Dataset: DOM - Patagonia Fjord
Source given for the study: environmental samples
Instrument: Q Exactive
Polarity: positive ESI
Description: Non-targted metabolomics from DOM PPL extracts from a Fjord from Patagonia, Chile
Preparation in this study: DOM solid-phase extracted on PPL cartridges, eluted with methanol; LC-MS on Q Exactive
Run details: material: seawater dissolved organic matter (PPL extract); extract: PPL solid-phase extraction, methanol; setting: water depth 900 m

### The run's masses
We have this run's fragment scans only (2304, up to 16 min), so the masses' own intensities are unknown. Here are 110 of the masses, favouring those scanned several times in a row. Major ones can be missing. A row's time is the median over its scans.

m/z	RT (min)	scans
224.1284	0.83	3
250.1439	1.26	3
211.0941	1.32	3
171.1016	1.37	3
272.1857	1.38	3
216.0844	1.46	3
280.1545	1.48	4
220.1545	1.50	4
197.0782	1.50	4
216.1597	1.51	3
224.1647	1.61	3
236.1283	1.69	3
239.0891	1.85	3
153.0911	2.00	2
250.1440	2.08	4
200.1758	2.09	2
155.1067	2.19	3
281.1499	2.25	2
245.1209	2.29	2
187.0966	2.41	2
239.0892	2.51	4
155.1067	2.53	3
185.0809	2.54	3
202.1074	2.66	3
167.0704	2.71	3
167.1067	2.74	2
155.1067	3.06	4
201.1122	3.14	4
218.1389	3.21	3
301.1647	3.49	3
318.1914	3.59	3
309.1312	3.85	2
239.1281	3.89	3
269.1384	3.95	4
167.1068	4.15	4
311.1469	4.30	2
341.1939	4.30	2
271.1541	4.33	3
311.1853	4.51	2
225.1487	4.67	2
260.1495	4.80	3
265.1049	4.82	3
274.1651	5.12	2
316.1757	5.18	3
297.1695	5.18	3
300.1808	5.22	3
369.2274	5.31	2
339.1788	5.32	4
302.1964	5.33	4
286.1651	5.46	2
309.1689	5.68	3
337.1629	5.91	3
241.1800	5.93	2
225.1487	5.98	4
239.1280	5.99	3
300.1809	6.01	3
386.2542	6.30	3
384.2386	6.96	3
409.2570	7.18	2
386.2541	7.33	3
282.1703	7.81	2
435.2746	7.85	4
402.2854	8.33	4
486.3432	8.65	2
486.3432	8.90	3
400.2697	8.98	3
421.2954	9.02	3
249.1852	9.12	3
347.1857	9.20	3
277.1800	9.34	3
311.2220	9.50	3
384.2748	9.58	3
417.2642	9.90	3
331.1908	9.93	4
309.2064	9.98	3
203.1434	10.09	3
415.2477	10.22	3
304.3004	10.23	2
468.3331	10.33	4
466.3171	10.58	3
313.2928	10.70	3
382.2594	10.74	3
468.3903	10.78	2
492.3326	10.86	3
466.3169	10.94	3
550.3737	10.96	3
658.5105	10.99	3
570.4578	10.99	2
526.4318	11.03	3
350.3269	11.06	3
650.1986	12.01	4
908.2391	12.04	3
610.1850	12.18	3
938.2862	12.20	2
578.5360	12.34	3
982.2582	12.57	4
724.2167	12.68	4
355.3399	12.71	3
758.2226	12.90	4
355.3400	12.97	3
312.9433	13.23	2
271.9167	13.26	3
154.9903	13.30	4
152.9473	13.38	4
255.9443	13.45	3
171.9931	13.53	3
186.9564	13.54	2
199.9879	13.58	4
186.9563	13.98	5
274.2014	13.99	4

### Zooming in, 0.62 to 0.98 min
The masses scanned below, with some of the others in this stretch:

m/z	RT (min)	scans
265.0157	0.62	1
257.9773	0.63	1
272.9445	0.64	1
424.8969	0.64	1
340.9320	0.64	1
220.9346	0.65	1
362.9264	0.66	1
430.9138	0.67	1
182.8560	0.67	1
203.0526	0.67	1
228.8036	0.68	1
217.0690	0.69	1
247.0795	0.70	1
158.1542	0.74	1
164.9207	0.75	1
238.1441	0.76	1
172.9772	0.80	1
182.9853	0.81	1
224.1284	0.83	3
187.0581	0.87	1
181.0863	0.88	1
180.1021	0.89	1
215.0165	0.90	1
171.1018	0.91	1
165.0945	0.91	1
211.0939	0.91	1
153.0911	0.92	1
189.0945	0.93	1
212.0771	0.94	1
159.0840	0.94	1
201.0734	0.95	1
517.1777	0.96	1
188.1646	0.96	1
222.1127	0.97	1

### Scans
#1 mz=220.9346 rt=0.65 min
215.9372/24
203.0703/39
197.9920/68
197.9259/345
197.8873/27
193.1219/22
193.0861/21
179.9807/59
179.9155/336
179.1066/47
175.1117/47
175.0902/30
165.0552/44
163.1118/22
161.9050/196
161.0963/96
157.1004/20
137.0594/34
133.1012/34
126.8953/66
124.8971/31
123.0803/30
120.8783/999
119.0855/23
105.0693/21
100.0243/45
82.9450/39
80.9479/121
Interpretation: Likely inorganic or metal-containing ion. This scan alone may not settle the call.

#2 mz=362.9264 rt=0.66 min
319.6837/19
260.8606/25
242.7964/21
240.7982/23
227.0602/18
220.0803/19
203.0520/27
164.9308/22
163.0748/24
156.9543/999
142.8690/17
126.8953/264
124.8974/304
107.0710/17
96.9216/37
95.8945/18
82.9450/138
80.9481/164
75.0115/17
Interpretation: Likely salt cluster ion.

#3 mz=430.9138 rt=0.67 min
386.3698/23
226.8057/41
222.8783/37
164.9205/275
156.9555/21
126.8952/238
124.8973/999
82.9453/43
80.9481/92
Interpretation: Likely salt cluster ion.

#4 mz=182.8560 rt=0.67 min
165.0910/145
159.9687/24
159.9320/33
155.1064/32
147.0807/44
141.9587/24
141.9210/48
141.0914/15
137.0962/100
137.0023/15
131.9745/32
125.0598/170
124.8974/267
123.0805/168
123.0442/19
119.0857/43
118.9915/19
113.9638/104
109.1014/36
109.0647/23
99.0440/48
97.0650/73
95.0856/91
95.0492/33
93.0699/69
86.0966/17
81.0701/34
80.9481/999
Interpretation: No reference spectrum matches. No confident formula.

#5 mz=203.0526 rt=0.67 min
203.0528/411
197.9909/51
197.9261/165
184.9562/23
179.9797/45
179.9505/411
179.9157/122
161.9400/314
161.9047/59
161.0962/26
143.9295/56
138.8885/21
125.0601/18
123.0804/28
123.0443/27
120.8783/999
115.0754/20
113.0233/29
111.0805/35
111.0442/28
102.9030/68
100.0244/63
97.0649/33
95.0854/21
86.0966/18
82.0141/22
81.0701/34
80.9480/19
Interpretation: Ion formula probably C6H12NaO6+. This scan alone may not settle the call. Much of the strong signal is not assigned to this ion.

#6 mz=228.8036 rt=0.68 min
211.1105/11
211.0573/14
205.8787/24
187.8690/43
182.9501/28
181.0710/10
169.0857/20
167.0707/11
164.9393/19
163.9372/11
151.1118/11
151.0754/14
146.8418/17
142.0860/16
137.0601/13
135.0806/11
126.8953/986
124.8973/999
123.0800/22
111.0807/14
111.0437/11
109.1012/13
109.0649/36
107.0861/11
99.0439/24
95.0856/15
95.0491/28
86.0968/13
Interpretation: Likely inorganic or metal-containing ion.

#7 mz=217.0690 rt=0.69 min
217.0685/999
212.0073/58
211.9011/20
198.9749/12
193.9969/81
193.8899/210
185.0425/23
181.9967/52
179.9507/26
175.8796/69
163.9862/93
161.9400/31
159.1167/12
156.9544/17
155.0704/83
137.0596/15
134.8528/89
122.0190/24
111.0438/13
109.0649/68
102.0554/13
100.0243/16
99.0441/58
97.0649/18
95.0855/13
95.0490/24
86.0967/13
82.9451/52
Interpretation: Ion formula probably C7H14NaO6+. The call may need more than this one scan.

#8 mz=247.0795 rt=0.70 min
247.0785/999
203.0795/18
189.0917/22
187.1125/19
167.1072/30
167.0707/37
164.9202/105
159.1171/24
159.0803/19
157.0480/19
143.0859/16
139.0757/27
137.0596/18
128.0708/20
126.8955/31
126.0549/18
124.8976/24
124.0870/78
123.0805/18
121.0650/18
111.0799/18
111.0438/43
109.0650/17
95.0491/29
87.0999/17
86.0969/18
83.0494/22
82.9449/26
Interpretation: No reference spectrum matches. No confident formula. By mass alone: 159.1171 C12H15+, 143.0859 C11H11+, 128.0708 C6H10NO2+, 126.0549 C6H8NO2+, 124.0870 C6H10N3+, 111.0438 C6H7O2+, 109.0650 C7H9O+, 95.0491 C6H7O+, 83.0494 C5H7O+.

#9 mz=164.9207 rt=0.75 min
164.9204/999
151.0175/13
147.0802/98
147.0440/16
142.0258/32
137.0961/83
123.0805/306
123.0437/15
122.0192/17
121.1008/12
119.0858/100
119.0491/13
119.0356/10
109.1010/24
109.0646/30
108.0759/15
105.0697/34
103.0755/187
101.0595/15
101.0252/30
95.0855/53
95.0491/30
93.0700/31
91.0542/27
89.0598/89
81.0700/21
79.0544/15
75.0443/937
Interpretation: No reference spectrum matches. No confident formula.

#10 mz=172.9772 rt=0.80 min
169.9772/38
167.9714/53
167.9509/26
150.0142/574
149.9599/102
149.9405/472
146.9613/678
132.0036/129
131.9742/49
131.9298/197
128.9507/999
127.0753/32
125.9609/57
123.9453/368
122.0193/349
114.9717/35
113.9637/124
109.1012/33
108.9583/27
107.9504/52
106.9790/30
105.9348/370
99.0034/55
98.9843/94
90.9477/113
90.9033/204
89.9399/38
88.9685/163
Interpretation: Likely inorganic or metal-containing ion.

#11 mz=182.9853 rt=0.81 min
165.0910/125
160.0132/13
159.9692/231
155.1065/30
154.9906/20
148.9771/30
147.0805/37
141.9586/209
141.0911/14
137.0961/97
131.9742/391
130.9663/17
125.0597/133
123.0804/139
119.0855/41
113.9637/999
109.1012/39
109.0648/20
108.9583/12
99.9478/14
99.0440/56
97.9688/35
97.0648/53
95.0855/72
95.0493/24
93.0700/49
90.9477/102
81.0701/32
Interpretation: Likely iron adduct ion: FeC5H7N2O2+.

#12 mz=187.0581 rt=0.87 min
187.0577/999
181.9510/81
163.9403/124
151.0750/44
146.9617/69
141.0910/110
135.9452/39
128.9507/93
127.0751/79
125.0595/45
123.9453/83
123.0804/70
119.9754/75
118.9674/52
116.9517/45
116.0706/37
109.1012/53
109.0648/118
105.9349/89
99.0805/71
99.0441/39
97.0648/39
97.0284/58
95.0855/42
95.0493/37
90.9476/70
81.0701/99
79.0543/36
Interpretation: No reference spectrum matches. No confident formula. By mass alone: 127.0751 C7H11O2+, 125.0595 C7H9O2+, 109.0648 C7H9O+, 97.0648 C6H9O+, 97.0284 C5H5O2+.

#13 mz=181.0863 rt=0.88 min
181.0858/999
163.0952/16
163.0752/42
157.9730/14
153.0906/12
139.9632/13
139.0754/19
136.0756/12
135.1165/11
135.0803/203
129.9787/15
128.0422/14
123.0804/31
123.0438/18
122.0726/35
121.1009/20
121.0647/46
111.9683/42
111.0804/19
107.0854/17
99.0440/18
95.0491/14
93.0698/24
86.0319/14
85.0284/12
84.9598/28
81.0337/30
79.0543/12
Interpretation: Ion formula C10H13O3+; adduct and structure open.
Assigned peaks: 181.0858 precursor | 163.0752 C10H11O2+ (loss of H2O) | 153.0906 C9H13O2+ (loss of CO) | 139.0754 C8H11O2+ (loss of C2H2O) | 123.0438 C7H7O2+ (loss of C3H6O) | 122.0726 C8H10O+• | 111.0804 C7H11O+ (loss of C3H2O2) | 107.0854 C8H11+ (loss of C2H2O3) | 99.0440 C5H7O2+ (loss of C5H6O) | 95.0491 C6H7O+ (loss of C4H6O2) | 93.0698 C7H9+ (loss of C3H4O3) | 85.0284 C4H5O2+ (loss of C6H8O) | 81.0337 C5H5O+ (loss of C5H8O2) | 79.0543 C6H7+ (loss of C4H6O3)

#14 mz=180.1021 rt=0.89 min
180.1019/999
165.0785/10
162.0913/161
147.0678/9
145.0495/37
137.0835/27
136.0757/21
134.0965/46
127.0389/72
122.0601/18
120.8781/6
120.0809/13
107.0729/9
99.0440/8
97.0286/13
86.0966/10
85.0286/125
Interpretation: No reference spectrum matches. No confident formula. Neutral losses: H2O to 162.0913, CH2O2 to 134.0965. By mass alone: 136.0757 C8H10NO+, 134.0965 C9H12N+, 122.0601 C7H8NO+, 120.0809 C8H10N+, 99.0440 C5H7O2+, 97.0286 C5H5O2+, 86.0966 C5H12N+, 85.0286 C4H5O2+.

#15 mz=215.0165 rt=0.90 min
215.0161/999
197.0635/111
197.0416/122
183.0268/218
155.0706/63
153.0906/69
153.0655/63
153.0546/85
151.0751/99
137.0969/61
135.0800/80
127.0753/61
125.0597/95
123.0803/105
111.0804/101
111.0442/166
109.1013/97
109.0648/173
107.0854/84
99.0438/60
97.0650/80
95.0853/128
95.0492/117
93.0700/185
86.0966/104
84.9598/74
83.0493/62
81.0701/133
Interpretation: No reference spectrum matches. No confident formula.

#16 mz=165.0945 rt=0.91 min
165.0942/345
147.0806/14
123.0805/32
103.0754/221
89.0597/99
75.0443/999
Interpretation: Ion formula probably C7H17O2S+.
Ranked candidates: 0.29 [ethoxy(ethylsulfanyl)methoxy]ethane, CCOC(OCC)SCC as [M+H]+ | 0.09 (2-ethoxy-2-methoxyethyl)-dimethylsulfanium, CCOC(C[S+](C)C)OC as [M]+ | 0.62 other
Assigned peaks: 165.0942 precursor | 103.0754 C5H11O2+ (loss of C2H6S) | 75.0443 C3H7O2+ (loss of C4H10S)

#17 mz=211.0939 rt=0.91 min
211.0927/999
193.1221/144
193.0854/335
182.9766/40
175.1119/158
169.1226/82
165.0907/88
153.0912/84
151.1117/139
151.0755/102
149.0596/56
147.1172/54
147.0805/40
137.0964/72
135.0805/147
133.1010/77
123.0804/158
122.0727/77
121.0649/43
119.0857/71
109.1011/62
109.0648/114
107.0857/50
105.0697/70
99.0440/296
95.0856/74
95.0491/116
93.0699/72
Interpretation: Ion formula probably C9H16NaO4+. Another ion of the same compound would help confirm this.
Assigned peaks: 211.0927 precursor | 153.0912 C9H13O2+ | 151.0755 C9H11O2+ | 137.0964 C9H13O+ | 122.0727 C8H10O+• | 119.0857 C9H11+ | 109.1011 C8H13+ (loss of CH3NaO4) | 109.0648 C7H9O+ | 107.0857 C8H11+ | 105.0697 C8H9+ | 99.0440 C5H7O2+ (loss of C4H9NaO2) | 95.0856 C7H11+ (loss of C2H5NaO4) | 95.0491 C6H7O+ | 93.0699 C7H9+

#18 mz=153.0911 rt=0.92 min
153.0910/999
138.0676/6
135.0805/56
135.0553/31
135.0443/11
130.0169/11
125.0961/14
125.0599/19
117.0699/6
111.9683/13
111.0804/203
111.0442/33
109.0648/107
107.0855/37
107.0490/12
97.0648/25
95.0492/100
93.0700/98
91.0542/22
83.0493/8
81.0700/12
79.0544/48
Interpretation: Ion formula C9H13O2+; adduct and structure open.
Assigned peaks: 153.0910 precursor | 125.0599 C7H9O2+ (loss of C2H4) | 111.0804 C7H11O+ (loss of C2H2O) | 111.0442 C6H7O2+ (loss of C3H6) | 109.0648 C7H9O+ (loss of C2H4O) | 107.0855 C8H11+ (loss of CH2O2) | 107.0490 C7H7O+ (loss of C2H6O) | 97.0648 C6H9O+ (loss of C3H4O) | 95.0492 C6H7O+ (loss of C3H6O) | 93.0700 C7H9+ (loss of C2H4O2) | 91.0542 C7H7+ (loss of C2H6O2) | 81.0700 C6H9+ (loss of C3H4O2) | 79.0544 C6H7+ (loss of C3H6O2)

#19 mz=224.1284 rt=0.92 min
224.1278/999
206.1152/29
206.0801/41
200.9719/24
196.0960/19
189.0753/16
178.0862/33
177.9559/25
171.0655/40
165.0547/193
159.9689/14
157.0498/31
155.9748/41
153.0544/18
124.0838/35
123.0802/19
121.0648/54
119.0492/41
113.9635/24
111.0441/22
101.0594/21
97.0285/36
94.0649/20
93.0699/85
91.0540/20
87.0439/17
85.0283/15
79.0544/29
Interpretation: Ion formula C12H18NO3+; adduct and structure open.
Assigned peaks: 224.1278 precursor | 196.0960 C10H14NO3+ (loss of C2H4) | 178.0862 C10H12NO2+ (loss of C2H6O) | 165.0547 C9H9O3+ (loss of C3H9N) | 153.0544 C8H9O3+ (loss of C4H9N) | 119.0492 C8H7O+ (loss of C4H11NO2) | 111.0441 C6H7O2+ (loss of C6H11NO) | 101.0594 C5H9O2+ (loss of C7H9NO) | 97.0285 C5H5O2+ (loss of C7H13NO) | 94.0649 C6H8N+ (loss of C6H10O3) | 93.0699 C7H9+ (loss of C5H9NO3) | 91.0540 C7H7+ (loss of C5H11NO3) | 87.0439 C4H7O2+ (loss of C8H11NO) | 85.0283 C4H5O2+ (loss of C8H13NO) | 79.0544 C6H7+ (loss of C6H11NO3)

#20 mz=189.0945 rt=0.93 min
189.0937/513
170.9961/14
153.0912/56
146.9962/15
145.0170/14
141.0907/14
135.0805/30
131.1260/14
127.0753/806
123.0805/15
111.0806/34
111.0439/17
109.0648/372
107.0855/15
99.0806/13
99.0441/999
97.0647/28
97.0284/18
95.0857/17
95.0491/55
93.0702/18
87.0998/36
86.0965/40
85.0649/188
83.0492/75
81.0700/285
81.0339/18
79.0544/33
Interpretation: Ion formula probably C9H17O2S+.
Assigned peaks: 189.0937 precursor | 153.0912 C9H13O2+ | 127.0753 C7H11O2+ (loss of C2H6S) | 109.0648 C7H9O+ | 99.0441 C5H7O2+ (loss of C4H10S) | 95.0491 C6H7O+ | 85.0649 C5H9O+ (loss of C4H8OS) | 83.0492 C5H7O+ (loss of C4H10OS) | 81.0700 C6H9+ (loss of C3H8O2S)

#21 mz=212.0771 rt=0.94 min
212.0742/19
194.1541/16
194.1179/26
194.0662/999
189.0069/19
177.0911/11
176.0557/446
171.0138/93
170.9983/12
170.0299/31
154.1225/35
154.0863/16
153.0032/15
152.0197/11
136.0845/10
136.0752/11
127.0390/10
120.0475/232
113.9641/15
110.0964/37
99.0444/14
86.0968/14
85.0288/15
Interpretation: Ion formula probably C6H14NO7+. Another ion of the same compound would help confirm this.
Assigned peaks: 212.0742 precursor | 194.0662 C6H12NO6+ (loss of H2O) | 176.0557 C6H10NO5+ (loss of 2 H2O)

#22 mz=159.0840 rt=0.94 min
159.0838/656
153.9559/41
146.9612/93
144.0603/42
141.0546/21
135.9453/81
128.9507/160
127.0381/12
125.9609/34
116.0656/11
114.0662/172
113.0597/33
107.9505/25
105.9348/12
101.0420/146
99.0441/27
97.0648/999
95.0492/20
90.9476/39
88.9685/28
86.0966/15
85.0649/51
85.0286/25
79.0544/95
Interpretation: Ion formula probably C8H15OS+. The call may need more than this one scan.
Ranked candidates for C8H15OS [M]+: 0.17 dimethyl-[(E)-2-methyl-4-oxopent-2-enyl]sulfanium, CC(=O)C=C(C)C[S+](C)C | 0.03 CC(=O)C=CCC[S+](C)C (in silico) | 0.80 other
Assigned peaks: 159.0838 precursor | 101.0420 C5H9S+ (loss of C3H6O) | 97.0648 C6H9O+ (loss of C2H6S) | 85.0649 C5H9O+ (loss of C3H6S) | 79.0544 C6H7+

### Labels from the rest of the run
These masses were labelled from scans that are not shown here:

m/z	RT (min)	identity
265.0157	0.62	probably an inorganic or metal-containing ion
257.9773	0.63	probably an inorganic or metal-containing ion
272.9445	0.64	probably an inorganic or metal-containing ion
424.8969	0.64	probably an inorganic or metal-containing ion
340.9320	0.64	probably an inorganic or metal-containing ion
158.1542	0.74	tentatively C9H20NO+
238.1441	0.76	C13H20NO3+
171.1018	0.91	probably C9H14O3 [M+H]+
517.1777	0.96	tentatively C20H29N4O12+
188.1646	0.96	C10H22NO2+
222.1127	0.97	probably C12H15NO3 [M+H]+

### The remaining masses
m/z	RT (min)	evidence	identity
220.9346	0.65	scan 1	probably an inorganic or metal-containing ion
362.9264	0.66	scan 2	probably a salt cluster ion
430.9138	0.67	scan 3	probably a salt cluster ion
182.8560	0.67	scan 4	unlabelled
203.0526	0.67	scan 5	tentatively C6H12NaO6+ (the spectrum may be mixed)
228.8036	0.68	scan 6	probably an inorganic or metal-containing ion
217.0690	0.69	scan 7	tentatively C7H14NaO6+
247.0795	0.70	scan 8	unlabelled
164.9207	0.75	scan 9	unlabelled
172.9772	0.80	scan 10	probably an inorganic or metal-containing ion
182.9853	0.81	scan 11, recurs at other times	probably an iron adduct ion (perhaps background, or a peak's tail)
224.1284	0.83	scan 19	C12H18NO3+
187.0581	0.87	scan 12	unlabelled
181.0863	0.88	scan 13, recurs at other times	C10H13O3+ (perhaps background, or a peak's tail)
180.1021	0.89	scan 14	unlabelled
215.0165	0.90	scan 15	unlabelled
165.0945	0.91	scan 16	tentatively C7H17O2S+
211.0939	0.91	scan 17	tentatively C9H16NaO4+
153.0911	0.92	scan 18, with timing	probably [M+H-H2O]+ of the molecule that gives 171.1018 (C9H14O3)
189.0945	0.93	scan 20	tentatively C9H17O2S+
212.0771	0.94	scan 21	tentatively C6H14NO7+
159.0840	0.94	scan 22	tentatively C8H15OS+
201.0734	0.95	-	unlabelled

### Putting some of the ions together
- At 0.91 min, 2 masses probably come from one molecule, C9H14O3: 171.1018 [M+H]+ and 153.0911 [M+H-H2O]+.